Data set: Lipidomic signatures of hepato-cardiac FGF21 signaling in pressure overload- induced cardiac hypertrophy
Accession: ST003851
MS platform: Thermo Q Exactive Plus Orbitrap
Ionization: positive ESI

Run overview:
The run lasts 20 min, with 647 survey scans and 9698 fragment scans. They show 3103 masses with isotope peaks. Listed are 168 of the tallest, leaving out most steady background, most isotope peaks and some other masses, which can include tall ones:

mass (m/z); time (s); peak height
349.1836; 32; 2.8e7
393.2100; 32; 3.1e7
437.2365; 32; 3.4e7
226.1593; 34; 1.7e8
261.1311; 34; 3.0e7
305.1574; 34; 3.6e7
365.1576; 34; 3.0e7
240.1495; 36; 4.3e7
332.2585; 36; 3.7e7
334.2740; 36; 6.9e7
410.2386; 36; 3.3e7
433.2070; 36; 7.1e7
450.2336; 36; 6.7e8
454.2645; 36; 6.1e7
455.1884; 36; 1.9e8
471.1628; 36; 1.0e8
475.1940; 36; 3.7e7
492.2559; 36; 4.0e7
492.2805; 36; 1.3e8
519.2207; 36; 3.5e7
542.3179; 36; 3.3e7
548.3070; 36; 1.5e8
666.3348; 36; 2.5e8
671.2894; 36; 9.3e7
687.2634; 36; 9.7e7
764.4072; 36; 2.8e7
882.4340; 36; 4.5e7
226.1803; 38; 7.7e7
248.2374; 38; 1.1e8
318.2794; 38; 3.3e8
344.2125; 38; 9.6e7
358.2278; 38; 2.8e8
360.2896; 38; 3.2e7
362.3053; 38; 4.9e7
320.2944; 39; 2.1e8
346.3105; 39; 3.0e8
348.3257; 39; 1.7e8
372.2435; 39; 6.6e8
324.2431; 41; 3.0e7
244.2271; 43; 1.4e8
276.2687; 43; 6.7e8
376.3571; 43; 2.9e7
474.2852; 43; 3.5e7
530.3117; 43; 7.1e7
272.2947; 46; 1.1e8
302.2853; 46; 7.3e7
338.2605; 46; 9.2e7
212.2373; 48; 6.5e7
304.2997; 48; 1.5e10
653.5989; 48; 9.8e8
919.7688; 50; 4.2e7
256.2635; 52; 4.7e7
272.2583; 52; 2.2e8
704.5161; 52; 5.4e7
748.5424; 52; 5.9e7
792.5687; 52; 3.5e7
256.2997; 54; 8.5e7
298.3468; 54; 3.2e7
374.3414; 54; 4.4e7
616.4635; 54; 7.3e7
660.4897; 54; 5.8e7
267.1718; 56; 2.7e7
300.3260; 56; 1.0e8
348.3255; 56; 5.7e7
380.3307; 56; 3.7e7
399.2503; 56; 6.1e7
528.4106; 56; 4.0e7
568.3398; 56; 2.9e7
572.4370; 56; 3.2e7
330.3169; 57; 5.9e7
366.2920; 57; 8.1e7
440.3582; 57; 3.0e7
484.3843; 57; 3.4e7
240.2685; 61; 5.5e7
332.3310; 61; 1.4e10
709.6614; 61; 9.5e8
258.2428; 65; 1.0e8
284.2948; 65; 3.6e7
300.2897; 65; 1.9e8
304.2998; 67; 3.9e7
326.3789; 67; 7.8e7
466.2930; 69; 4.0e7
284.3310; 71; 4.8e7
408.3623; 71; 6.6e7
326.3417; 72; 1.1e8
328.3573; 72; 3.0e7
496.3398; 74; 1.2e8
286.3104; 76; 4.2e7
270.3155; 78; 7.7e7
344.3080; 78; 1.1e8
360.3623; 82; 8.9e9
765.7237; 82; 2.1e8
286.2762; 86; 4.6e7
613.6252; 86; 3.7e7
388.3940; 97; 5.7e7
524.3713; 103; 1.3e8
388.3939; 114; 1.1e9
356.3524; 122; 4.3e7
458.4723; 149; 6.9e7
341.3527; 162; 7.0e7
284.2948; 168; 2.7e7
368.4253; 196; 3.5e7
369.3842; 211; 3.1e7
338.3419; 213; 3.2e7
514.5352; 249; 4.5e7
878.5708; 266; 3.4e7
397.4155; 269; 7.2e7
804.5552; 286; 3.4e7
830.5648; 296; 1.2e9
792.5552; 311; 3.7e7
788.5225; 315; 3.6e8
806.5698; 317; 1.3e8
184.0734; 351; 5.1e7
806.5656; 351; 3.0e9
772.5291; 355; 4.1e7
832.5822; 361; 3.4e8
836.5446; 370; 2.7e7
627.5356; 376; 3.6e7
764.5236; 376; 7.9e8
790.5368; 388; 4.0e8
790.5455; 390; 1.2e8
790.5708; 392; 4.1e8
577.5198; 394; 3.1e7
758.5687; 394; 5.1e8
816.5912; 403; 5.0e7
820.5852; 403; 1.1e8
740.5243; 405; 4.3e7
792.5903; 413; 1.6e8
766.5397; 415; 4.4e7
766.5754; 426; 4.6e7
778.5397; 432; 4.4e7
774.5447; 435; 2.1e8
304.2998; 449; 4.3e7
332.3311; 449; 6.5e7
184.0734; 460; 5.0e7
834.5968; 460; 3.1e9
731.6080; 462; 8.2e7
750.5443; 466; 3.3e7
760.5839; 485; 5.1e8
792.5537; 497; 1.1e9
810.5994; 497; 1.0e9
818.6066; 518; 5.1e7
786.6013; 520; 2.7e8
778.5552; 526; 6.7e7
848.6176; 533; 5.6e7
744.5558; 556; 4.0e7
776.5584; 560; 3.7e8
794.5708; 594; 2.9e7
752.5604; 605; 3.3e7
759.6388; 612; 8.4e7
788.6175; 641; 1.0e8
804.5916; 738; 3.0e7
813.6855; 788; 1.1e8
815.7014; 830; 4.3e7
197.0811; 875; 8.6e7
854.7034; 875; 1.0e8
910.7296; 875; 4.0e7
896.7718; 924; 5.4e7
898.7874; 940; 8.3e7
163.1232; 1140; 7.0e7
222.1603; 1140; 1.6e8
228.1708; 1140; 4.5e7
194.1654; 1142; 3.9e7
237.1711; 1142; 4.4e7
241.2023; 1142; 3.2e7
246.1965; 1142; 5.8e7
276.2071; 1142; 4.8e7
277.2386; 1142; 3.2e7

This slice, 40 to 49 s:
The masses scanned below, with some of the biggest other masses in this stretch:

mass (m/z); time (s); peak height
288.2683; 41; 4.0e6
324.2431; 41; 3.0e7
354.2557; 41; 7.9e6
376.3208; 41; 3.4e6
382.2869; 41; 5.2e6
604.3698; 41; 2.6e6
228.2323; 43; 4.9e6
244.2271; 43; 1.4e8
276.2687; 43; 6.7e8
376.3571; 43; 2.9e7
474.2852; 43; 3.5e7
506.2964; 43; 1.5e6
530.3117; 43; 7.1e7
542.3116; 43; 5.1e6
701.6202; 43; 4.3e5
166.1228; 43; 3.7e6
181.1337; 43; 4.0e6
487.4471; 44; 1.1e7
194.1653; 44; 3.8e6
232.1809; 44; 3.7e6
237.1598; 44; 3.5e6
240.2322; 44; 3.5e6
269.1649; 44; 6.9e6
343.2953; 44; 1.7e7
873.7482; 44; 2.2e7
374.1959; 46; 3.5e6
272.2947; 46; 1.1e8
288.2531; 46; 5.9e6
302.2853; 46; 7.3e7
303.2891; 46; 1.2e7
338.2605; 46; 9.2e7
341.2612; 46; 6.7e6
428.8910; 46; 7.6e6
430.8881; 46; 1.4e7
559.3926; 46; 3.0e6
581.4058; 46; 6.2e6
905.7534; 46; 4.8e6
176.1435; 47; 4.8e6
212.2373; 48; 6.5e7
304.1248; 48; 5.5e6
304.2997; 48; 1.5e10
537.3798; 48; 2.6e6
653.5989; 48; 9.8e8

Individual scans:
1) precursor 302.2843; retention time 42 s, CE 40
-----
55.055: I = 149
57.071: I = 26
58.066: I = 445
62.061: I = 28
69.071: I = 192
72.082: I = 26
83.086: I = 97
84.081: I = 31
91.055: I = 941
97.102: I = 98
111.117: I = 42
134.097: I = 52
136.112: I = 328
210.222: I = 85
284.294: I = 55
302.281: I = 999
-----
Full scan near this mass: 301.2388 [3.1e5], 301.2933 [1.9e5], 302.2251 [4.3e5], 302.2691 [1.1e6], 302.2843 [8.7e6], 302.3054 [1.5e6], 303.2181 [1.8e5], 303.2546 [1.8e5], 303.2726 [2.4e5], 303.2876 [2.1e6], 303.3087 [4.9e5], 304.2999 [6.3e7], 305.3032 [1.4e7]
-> Ranked ion formulas (unconfirmed): C21H36N+, score 0.87. The first would be C21H35N as [M+H]+. Under C21H36N+: assigned product ions: 210.222 C14H28N+, 136.112 C9H14N+, 111.117 C8H15+, 97.102 C7H13+, 91.055 C7H7+, 83.086 C6H11+, 69.071 C5H9+, 58.066 C3H8N+, 55.055 C4H7+.

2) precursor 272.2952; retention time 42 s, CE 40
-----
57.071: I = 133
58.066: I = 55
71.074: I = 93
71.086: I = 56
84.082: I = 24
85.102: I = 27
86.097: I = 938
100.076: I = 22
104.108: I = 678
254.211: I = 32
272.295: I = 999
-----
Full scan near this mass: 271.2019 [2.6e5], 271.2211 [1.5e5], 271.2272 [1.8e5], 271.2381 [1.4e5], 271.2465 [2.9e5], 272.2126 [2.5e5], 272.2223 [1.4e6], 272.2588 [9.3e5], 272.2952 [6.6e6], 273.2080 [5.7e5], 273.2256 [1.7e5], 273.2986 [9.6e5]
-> Likely formula C17H38NO ([M]+, ion C17H38NO+).
Structure candidates for C17H38NO [M]+, most likely first: dodecyl-(2-hydroxypropyl)-dimethylazanium, CCCCCCCCCCCC[N+](C)(C)CC(C)O 0.45; none of these 0.55
Fragment ions: 272.295 C17H38NO+ precursor; 104.108 C5H14NO+ loss of C12H24; 86.097 C5H12N+ loss of C12H26O; 71.086 C5H11+; 58.066 C3H8N+; 57.071 C4H9+

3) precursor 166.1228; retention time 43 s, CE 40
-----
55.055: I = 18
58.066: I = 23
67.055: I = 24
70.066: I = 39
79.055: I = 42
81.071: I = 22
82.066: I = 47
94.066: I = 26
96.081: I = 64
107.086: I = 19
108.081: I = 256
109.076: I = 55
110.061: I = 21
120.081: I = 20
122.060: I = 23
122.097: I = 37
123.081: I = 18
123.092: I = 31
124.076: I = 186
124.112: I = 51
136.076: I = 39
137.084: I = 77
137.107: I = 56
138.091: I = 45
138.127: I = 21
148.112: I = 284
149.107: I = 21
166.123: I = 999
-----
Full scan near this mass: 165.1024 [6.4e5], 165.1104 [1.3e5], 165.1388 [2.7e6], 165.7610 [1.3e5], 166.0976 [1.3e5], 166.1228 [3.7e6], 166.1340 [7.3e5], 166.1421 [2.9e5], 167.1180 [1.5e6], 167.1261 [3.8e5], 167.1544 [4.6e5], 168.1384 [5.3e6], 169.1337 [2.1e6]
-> Composition C10H16NO+; not identified further.
Fragment ions: 166.123 C10H16NO+ precursor; 148.112 C10H14N+ loss of H2O; 138.091 C8H12NO+ loss of C2H4; 137.084 C8H11NO+•; 136.076 C8H10NO+ loss of C2H6; 124.112 C8H14N+ loss of C2H2O; 124.076 C7H10NO+ loss of C3H6; 123.081 C8H11O+ loss of C2H5N; 122.060 C7H8NO+ loss of C3H8; 120.081 C8H10N+ loss of C2H6O; 110.061 C6H8NO+ loss of C4H8; 108.081 C7H10N+ loss of C3H6O; 107.086 C8H11+ loss of C2H5NO; 96.081 C6H10N+ loss of C4H6O; 94.066 C6H8N+ loss of C4H8O; 82.066 C5H8N+ loss of C5H8O; 81.071 C6H9+ loss of C4H7NO; 79.055 C6H7+ loss of C4H9NO; 70.066 C4H8N+ loss of C6H8O; 67.055 C5H7+ loss of C5H9NO; 58.066 C3H8N+ loss of C7H8O; 55.055 C4H7+ loss of C6H9NO

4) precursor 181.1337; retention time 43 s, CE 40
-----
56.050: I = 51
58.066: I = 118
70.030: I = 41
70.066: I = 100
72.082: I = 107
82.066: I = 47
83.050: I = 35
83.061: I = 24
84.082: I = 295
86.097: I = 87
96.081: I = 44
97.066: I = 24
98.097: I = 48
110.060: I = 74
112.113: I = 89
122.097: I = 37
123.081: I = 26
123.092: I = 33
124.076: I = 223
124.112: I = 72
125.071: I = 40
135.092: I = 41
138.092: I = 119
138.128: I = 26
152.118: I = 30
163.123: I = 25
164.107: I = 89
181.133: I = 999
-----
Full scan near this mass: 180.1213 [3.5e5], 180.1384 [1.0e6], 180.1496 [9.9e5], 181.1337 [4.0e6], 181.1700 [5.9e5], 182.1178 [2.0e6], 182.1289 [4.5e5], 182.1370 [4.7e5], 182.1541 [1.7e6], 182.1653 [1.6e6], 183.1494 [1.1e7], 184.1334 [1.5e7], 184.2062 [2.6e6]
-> Composition C10H17N2O+; not identified further.
Fragment ions: 181.133 C10H17N2O+ precursor; 164.107 C10H14NO+ loss of NH3; 163.123 C10H15N2+ loss of H2O; 138.128 C9H16N+ loss of HNCO; 138.092 C8H12NO+ loss of C2H5N; 125.071 C6H9N2O+ loss of C4H8; 124.112 C8H14N+ loss of C2H3NO; 124.076 C7H10NO+ loss of C3H7N; 123.092 C7H11N2+ loss of C3H6O; 123.081 C8H11O+ loss of C2H6N2; 112.113 C7H14N+ loss of C3H3NO; 110.060 C6H8NO+ loss of C4H9N; 98.097 C6H12N+ loss of C4H5NO; 97.066 C6H9O+ loss of C4H8N2; 96.081 C6H10N+ loss of C4H7NO; 86.097 C5H12N+ loss of C5H5NO; 84.082 C5H10N+ loss of C5H7NO; 83.061 C4H7N2+ loss of C6H10O; 83.050 C5H7O+ loss of C5H10N2; 82.066 C5H8N+ loss of C5H9NO; 72.082 C4H10N+ loss of C6H7NO; 70.066 C4H8N+ loss of C6H9NO; 70.030 C3H4NO+ loss of C7H13N; 58.066 C3H8N+ loss of C7H9NO; 56.050 C3H6N+ loss of C7H11NO

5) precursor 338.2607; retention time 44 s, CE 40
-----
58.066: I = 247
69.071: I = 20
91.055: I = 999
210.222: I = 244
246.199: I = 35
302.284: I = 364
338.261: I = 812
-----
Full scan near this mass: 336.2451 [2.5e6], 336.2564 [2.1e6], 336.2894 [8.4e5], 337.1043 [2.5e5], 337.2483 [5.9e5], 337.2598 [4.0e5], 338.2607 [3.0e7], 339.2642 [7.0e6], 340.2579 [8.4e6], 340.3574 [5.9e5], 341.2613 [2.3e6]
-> Composition C21H37ClN+; not identified further.
Fragment ions: 338.261 C21H37ClN+ precursor; 302.284 C21H36N+ loss of HCl; 210.222 C14H28N+ loss of C7H9Cl; 91.055 C7H7+; 58.066 C3H8N+

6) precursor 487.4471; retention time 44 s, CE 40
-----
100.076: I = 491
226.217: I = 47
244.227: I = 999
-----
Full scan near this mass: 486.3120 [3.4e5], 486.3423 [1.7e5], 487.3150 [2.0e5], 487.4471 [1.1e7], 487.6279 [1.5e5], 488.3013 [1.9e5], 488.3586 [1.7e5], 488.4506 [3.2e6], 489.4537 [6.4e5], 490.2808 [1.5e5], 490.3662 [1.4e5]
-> Best ion formula, uncertain: C28H59N2O4+.
Fragment ions: 244.227 C14H30NO2+; 226.217 C14H28NO+; 100.076 C5H10NO+

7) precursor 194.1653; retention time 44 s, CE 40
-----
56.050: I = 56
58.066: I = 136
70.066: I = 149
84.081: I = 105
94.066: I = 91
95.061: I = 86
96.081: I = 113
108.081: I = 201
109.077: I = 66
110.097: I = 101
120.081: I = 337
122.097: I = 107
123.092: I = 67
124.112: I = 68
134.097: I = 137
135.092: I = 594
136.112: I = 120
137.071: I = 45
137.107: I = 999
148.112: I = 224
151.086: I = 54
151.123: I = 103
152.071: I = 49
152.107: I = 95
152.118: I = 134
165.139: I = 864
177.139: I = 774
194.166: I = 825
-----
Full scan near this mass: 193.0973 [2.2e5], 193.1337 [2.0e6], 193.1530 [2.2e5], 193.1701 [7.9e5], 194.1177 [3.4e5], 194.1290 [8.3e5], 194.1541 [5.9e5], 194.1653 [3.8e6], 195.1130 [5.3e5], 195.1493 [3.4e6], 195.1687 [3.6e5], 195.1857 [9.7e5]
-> Composition C11H20N3+; not identified further.
Fragment ions: 194.166 C11H20N3+ precursor; 177.139 C11H17N2+ loss of NH3; 165.139 C10H17N2+ loss of CH3N; 152.118 C8H14N3+ loss of C3H6; 151.123 C9H15N2+ loss of C2H5N; 148.112 C10H14N+ loss of CH6N2; 137.107 C8H13N2+ loss of C3H7N; 136.112 C9H14N+ loss of C2H6N2; 124.112 C8H14N+ loss of C3H6N2; 123.092 C7H11N2+ loss of C4H9N; 120.081 C8H10N+ loss of C3H10N2; 110.097 C7H12N+ loss of C4H8N2; 109.077 C6H9N2+ loss of C5H11N; 108.081 C7H10N+ loss of C4H10N2; 96.081 C6H10N+ loss of C5H10N2; 95.061 C5H7N2+ loss of C6H13N; 94.066 C6H8N+ loss of C5H12N2; 84.081 C5H10N+ loss of C6H10N2; 70.066 C4H8N+ loss of C7H12N2; 58.066 C3H8N+ loss of C8H12N2; 56.050 C3H6N+ loss of C8H14N2

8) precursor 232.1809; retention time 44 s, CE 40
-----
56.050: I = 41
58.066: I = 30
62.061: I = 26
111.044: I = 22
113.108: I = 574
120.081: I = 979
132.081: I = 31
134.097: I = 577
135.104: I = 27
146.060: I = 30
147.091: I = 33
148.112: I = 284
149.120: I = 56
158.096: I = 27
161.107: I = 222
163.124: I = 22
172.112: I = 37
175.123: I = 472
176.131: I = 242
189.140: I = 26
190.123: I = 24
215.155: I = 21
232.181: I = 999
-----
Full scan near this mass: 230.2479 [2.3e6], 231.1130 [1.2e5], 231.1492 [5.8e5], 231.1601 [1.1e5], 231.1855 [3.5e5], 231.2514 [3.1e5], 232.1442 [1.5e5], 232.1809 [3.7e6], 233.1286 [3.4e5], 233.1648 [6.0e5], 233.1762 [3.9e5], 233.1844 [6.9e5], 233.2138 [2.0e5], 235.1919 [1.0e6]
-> Composition C14H22N3+; not identified further. Another ion of the same compound would help confirm this.
Fragment ions: 232.181 C14H22N3+ precursor; 176.131 C11H16N2+•; 175.123 C11H15N2+ loss of C3H7N; 161.107 C10H13N2+ loss of C4H9N; 148.112 C10H14N+ loss of C4H8N2; 120.081 C8H10N+ loss of C6H12N2; 113.108 C6H13N2+ loss of C8H9N; 56.050 C3H6N+ loss of C11H16N2

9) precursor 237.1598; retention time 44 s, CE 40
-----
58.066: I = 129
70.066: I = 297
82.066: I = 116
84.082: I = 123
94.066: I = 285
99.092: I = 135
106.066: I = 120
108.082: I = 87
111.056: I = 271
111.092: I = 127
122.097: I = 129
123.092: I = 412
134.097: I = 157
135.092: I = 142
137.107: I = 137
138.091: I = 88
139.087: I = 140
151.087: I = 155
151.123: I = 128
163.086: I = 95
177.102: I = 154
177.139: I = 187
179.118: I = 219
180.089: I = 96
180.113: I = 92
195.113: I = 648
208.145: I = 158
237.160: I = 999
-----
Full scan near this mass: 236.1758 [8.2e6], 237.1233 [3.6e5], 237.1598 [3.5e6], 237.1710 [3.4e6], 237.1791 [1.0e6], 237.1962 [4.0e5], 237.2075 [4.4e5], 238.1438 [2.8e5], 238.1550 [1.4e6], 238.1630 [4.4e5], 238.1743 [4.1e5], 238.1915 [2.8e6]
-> Composition C13H21N2O2+; not identified further. Another ion of the same compound would help confirm this.
Fragment ions: 237.160 C13H21N2O2+ precursor; 195.113 C10H15N2O2+ loss of C3H6; 180.089 C9H12N2O2+•; 177.102 C10H13N2O+ loss of C3H8O; 151.123 C9H15N2+ loss of C4H6O2; 151.087 C8H11N2O+ loss of C5H10O; 139.087 C7H11N2O+ loss of C6H10O; 138.091 C8H12NO+ loss of C5H9NO; 137.107 C8H13N2+ loss of C5H8O2; 123.092 C7H11N2+ loss of C6H10O2; 111.092 C6H11N2+ loss of C7H10O2; 111.056 C5H7N2O+ loss of C8H14O; 108.082 C7H10N+ loss of C6H11NO2; 106.066 C7H8N+ loss of C6H13NO2; 99.092 C5H11N2+ loss of C8H10O2; 94.066 C6H8N+ loss of C7H13NO2; 84.082 C5H10N+ loss of C8H11NO2; 82.066 C5H8N+ loss of C8H13NO2; 70.066 C4H8N+ loss of C9H13NO2; 58.066 C3H8N+ loss of C10H13NO2

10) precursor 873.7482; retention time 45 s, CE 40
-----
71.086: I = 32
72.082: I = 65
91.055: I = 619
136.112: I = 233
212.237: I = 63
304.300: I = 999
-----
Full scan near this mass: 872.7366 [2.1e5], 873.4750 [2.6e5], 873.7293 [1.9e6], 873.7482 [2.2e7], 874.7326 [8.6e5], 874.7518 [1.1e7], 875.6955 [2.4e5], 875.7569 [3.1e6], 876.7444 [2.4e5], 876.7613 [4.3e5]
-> Low-mass fragments fit 136.112 C9H14N+, 91.055 C7H7+, 72.082 C4H10N+. Commonly read as 91.055 (benzyl or tropylium), though other structures fit.

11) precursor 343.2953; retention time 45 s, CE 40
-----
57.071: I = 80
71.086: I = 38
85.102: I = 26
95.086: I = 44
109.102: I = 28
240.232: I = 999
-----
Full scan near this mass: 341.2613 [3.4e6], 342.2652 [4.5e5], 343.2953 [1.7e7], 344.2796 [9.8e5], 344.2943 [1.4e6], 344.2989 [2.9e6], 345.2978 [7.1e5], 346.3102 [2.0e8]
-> [M+H]+, C19H38N2O3, CCCCCCCCCCCC(=O)NCCC[N+](C)(C)CC(=O)[O-], Lauramidopropyl betaine [level 2] Branching and double-bond position are not determined by this spectrum.
Fragment ions: 109.102 C8H13+; 95.086 C7H11+; 85.102 C6H13+; 71.086 C5H11+; 57.071 C4H9+

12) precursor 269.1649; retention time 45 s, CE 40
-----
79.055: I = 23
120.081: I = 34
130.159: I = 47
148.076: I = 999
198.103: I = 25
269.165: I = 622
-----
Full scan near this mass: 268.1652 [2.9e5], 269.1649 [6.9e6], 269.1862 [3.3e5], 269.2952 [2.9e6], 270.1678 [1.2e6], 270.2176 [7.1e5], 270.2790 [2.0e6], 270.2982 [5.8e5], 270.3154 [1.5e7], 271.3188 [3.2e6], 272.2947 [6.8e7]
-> Putatively Michler`s ketone (C17H20N2O, [M+H]+): CN(C)c1ccc(C(=O)c2ccc(N(C)C)cc2)cc1 Isomers are not excluded.
Fragment ions: 269.165 C17H21N2O+ precursor; 148.076 C9H10NO+ (piece *C(=O)c1ccc(N(C)C)cc1); 120.081 C8H10N+ (piece *c1ccc(N(C)C)cc1); 79.055 C6H7+ loss of C11H14N2O

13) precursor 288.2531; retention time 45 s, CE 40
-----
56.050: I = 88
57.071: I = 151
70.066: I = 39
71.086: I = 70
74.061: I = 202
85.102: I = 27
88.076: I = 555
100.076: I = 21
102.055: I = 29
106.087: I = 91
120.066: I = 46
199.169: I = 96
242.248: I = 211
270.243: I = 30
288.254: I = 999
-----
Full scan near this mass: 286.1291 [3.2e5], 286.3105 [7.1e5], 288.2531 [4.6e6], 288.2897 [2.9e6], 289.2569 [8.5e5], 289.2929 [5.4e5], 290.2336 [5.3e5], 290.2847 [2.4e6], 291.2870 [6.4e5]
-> Likely formula C16H33NO3 ([M+H]+, ion C16H34NO3+).
Structure candidates for C16H33NO3 [M+H]+, most likely first: 2-[dodecyl(2-hydroxyethyl)amino]acetic acid, CCCCCCCCCCCCN(CCO)CC(=O)O 0.25; none of these 0.75
Fragment ions: 288.254 C16H34NO3+ precursor; 199.169 C12H23O2+ loss of C4H11NO; 120.066 C4H10NO3+ loss of C12H24; 106.087 C4H12NO2+ loss of C12H22O; 102.055 C4H8NO2+ loss of C12H26O; 88.076 C4H10NO+; 85.102 C6H13+; 74.061 C3H8NO+; 71.086 C5H11+; 70.066 C4H8N+; 57.071 C4H9+; 56.050 C3H6N+

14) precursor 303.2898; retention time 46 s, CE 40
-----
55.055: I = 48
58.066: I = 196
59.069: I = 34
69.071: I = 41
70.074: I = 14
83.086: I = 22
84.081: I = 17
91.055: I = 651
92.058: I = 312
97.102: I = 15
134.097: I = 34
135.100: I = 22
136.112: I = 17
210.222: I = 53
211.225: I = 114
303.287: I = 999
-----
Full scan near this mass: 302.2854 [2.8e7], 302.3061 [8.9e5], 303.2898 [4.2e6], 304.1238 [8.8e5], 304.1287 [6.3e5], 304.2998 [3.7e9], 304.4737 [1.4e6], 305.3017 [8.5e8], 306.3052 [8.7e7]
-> Low-mass fragments fit 91.055 C7H7+, 69.071 C5H9+, 58.066 C3H8N+, 55.055 C4H7+. Commonly read as 91.055 (benzyl or tropylium), though other structures fit.

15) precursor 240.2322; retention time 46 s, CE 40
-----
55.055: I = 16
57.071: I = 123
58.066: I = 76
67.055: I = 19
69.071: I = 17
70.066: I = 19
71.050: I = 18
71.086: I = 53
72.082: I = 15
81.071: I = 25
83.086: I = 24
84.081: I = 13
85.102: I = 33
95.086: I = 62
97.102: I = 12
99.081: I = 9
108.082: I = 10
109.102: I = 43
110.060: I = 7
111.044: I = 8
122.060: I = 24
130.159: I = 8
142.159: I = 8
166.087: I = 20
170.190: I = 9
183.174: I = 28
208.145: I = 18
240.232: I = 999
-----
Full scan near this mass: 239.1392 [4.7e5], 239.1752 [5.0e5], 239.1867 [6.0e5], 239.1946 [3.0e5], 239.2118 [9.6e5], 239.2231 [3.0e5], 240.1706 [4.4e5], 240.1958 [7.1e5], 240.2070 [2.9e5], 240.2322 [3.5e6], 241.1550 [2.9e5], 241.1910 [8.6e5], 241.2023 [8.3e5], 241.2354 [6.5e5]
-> Composition C15H30NO+; not identified further.
Fragment ions: 240.232 C15H30NO+ precursor; 170.190 C11H24N+ loss of C4H6O; 142.159 C9H20N+ loss of C6H10O; 130.159 C8H20N+ loss of C7H10O; 109.102 C8H13+ loss of C7H17NO; 108.082 C7H10N+; 99.081 C6H11O+ loss of C9H19N; 97.102 C7H13+ loss of C8H17NO; 95.086 C7H11+ loss of C8H19NO; 85.102 C6H13+ loss of C9H17NO; 84.081 C5H10N+ loss of C10H20O; 83.086 C6H11+ loss of C9H19NO; 81.071 C6H9+ loss of C9H21NO; 72.082 C4H10N+ loss of C11H20O; 71.086 C5H11+ loss of C10H19NO; 71.050 C4H7O+ loss of C11H23N; 70.066 C4H8N+ loss of C11H22O; 69.071 C5H9+ loss of C10H21NO; 67.055 C5H7+ loss of C10H23NO; 58.066 C3H8N+ loss of C12H22O; 57.071 C4H9+ loss of C11H21NO; 55.055 C4H7+ loss of C11H23NO

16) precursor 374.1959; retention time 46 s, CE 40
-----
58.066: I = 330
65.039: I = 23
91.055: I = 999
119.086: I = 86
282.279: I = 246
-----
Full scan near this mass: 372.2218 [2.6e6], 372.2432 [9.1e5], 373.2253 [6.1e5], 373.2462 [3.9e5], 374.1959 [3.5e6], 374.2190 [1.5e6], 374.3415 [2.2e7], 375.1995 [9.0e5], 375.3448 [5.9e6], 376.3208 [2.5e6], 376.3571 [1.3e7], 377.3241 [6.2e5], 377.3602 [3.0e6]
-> Ranked ion formulas (unconfirmed): C21H28NO5+, score 0.75. Under C21H28NO5+: peaks explained: 119.086 C9H11+, 91.055 C7H7+, 58.066 C3H8N+. The spectrum may be mixed.

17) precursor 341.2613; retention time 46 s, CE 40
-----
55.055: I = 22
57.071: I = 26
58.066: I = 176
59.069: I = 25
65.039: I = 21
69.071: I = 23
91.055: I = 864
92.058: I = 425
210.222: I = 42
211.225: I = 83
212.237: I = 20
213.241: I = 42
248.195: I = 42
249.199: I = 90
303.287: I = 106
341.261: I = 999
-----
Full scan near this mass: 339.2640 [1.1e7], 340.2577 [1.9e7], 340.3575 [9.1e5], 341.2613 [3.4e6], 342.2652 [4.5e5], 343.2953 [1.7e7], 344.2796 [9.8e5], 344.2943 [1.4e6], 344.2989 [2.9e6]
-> Low-mass fragments fit 91.055 C7H7+, 58.066 C3H8N+. Commonly read as 91.055 (benzyl or tropylium), though other structures fit.

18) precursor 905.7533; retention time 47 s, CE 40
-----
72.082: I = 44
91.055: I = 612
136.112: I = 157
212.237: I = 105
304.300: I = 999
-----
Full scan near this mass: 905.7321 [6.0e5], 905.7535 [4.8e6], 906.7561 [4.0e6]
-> Low-mass fragments fit 136.112 C9H14N+, 91.055 C7H7+. Commonly read as 91.055 (benzyl or tropylium), though other structures fit.

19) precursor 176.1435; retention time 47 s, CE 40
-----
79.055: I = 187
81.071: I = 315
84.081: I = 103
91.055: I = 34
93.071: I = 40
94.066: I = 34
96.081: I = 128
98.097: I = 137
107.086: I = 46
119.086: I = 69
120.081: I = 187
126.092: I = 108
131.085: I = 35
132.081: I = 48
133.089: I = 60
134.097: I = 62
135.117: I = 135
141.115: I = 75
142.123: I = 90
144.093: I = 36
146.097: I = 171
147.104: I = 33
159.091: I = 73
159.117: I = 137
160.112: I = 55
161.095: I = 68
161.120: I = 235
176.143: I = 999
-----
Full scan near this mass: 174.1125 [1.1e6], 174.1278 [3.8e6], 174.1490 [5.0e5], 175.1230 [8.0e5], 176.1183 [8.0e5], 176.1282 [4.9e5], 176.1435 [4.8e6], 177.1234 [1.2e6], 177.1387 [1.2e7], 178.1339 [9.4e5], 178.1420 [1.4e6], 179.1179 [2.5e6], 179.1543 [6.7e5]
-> Composition C12H18N+; not identified further.
Fragment ions: 176.143 C12H18N+ precursor; 161.120 C11H15N+•; 160.112 C11H14N+ loss of CH4; 159.117 C12H15+ loss of NH3; 146.097 C10H12N+ loss of C2H6; 144.093 C11H12+•; 135.117 C10H15+ loss of C2H3N; 132.081 C9H10N+ loss of C3H8; 131.085 C10H11+ loss of C2H7N; 120.081 C8H10N+ loss of C4H8; 119.086 C9H11+ loss of C3H7N; 107.086 C8H11+ loss of C4H7N; 98.097 C6H12N+ loss of C6H6; 96.081 C6H10N+ loss of C6H8; 94.066 C6H8N+ loss of C6H10; 93.071 C7H9+ loss of C5H9N; 91.055 C7H7+ loss of C5H11N; 84.081 C5H10N+ loss of C7H8; 81.071 C6H9+ loss of C6H9N; 79.055 C6H7+ loss of C6H11N

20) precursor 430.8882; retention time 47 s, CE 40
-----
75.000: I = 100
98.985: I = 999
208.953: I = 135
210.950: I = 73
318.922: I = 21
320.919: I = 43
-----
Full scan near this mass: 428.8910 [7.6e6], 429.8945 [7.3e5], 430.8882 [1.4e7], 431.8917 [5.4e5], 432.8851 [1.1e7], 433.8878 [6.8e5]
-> Likely inorganic or metal-containing ion.

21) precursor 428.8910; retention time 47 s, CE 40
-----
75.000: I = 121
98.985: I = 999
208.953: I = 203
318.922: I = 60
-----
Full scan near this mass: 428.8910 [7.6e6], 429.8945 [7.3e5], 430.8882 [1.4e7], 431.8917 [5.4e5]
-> Likely Tris(1,3-dichloro-2-propyl) phosphate, O=P(OC(CCl)CCl)(OC(CCl)CCl)OC(CCl)CCl (C9H15Cl6O4P, [M+H]+).
Structure candidates for C9H15Cl6O4P [M+H]+, most likely first: Tris(1,3-dichloro-2-propyl) phosphate, O=P(OC(CCl)CCl)(OC(CCl)CCl)OC(CCl)CCl 0.79; none of these 0.21

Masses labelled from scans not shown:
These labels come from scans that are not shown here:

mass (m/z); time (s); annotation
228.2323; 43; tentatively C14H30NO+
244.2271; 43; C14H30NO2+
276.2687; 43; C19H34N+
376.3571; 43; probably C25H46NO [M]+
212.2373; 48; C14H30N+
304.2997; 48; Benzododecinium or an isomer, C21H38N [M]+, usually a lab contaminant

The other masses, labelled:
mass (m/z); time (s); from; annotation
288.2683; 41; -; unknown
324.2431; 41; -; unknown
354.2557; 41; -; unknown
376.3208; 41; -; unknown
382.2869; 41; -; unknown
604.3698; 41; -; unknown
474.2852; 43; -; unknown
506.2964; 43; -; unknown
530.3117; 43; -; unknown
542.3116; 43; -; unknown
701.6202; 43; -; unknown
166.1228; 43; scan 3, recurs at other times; C10H16NO+ (perhaps background, or a peak's tail)
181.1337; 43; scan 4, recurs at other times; C10H17N2O+ (perhaps background, or a peak's tail)
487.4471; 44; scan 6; tentatively C28H59N2O4+
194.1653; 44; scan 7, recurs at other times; C11H20N3+ (perhaps background, or a peak's tail)
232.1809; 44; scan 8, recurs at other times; probably C14H22N3+ (perhaps background, or a peak's tail)
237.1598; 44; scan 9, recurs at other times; probably C13H21N2O2+ (perhaps background, or a peak's tail)
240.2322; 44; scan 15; C15H30NO+
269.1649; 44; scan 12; putatively Michler`s ketone, C17H20N2O [M+H]+, usually a lab contaminant
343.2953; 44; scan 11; putatively Lauramidopropyl betaine or an isomer, C19H38N2O3 [M+H]+, usually a lab contaminant
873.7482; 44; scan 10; unknown
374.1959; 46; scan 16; unknown
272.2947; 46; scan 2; probably C17H38NO [M]+
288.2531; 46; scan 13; probably C16H33NO3 [M+H]+
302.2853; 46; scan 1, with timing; probably an in-source fragment of the molecule that gives 338.2605 (C21H37ClN+)
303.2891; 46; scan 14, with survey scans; probably an isotope peak of 302.2853
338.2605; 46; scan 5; C21H37ClN+
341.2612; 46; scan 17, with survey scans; probably an isotope peak of 338.2605
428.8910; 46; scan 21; likely Tris(1,3-dichloro-2-propyl) phosphate, C9H15Cl6O4P [M+H]+, usually a lab contaminant
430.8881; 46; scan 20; probably an inorganic or metal-containing ion
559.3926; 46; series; likely a PEG-type polymer or detergent, in a series 44.026 Da apart in neutral mass
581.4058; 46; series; likely a PEG-type polymer or detergent, in a series 44.026 Da apart in neutral mass
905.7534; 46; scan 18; unknown
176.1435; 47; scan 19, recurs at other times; C12H18N+ (perhaps background, or a peak's tail)
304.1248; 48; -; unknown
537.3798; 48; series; likely a PEG-type polymer or detergent, in a series 44.026 Da apart in neutral mass
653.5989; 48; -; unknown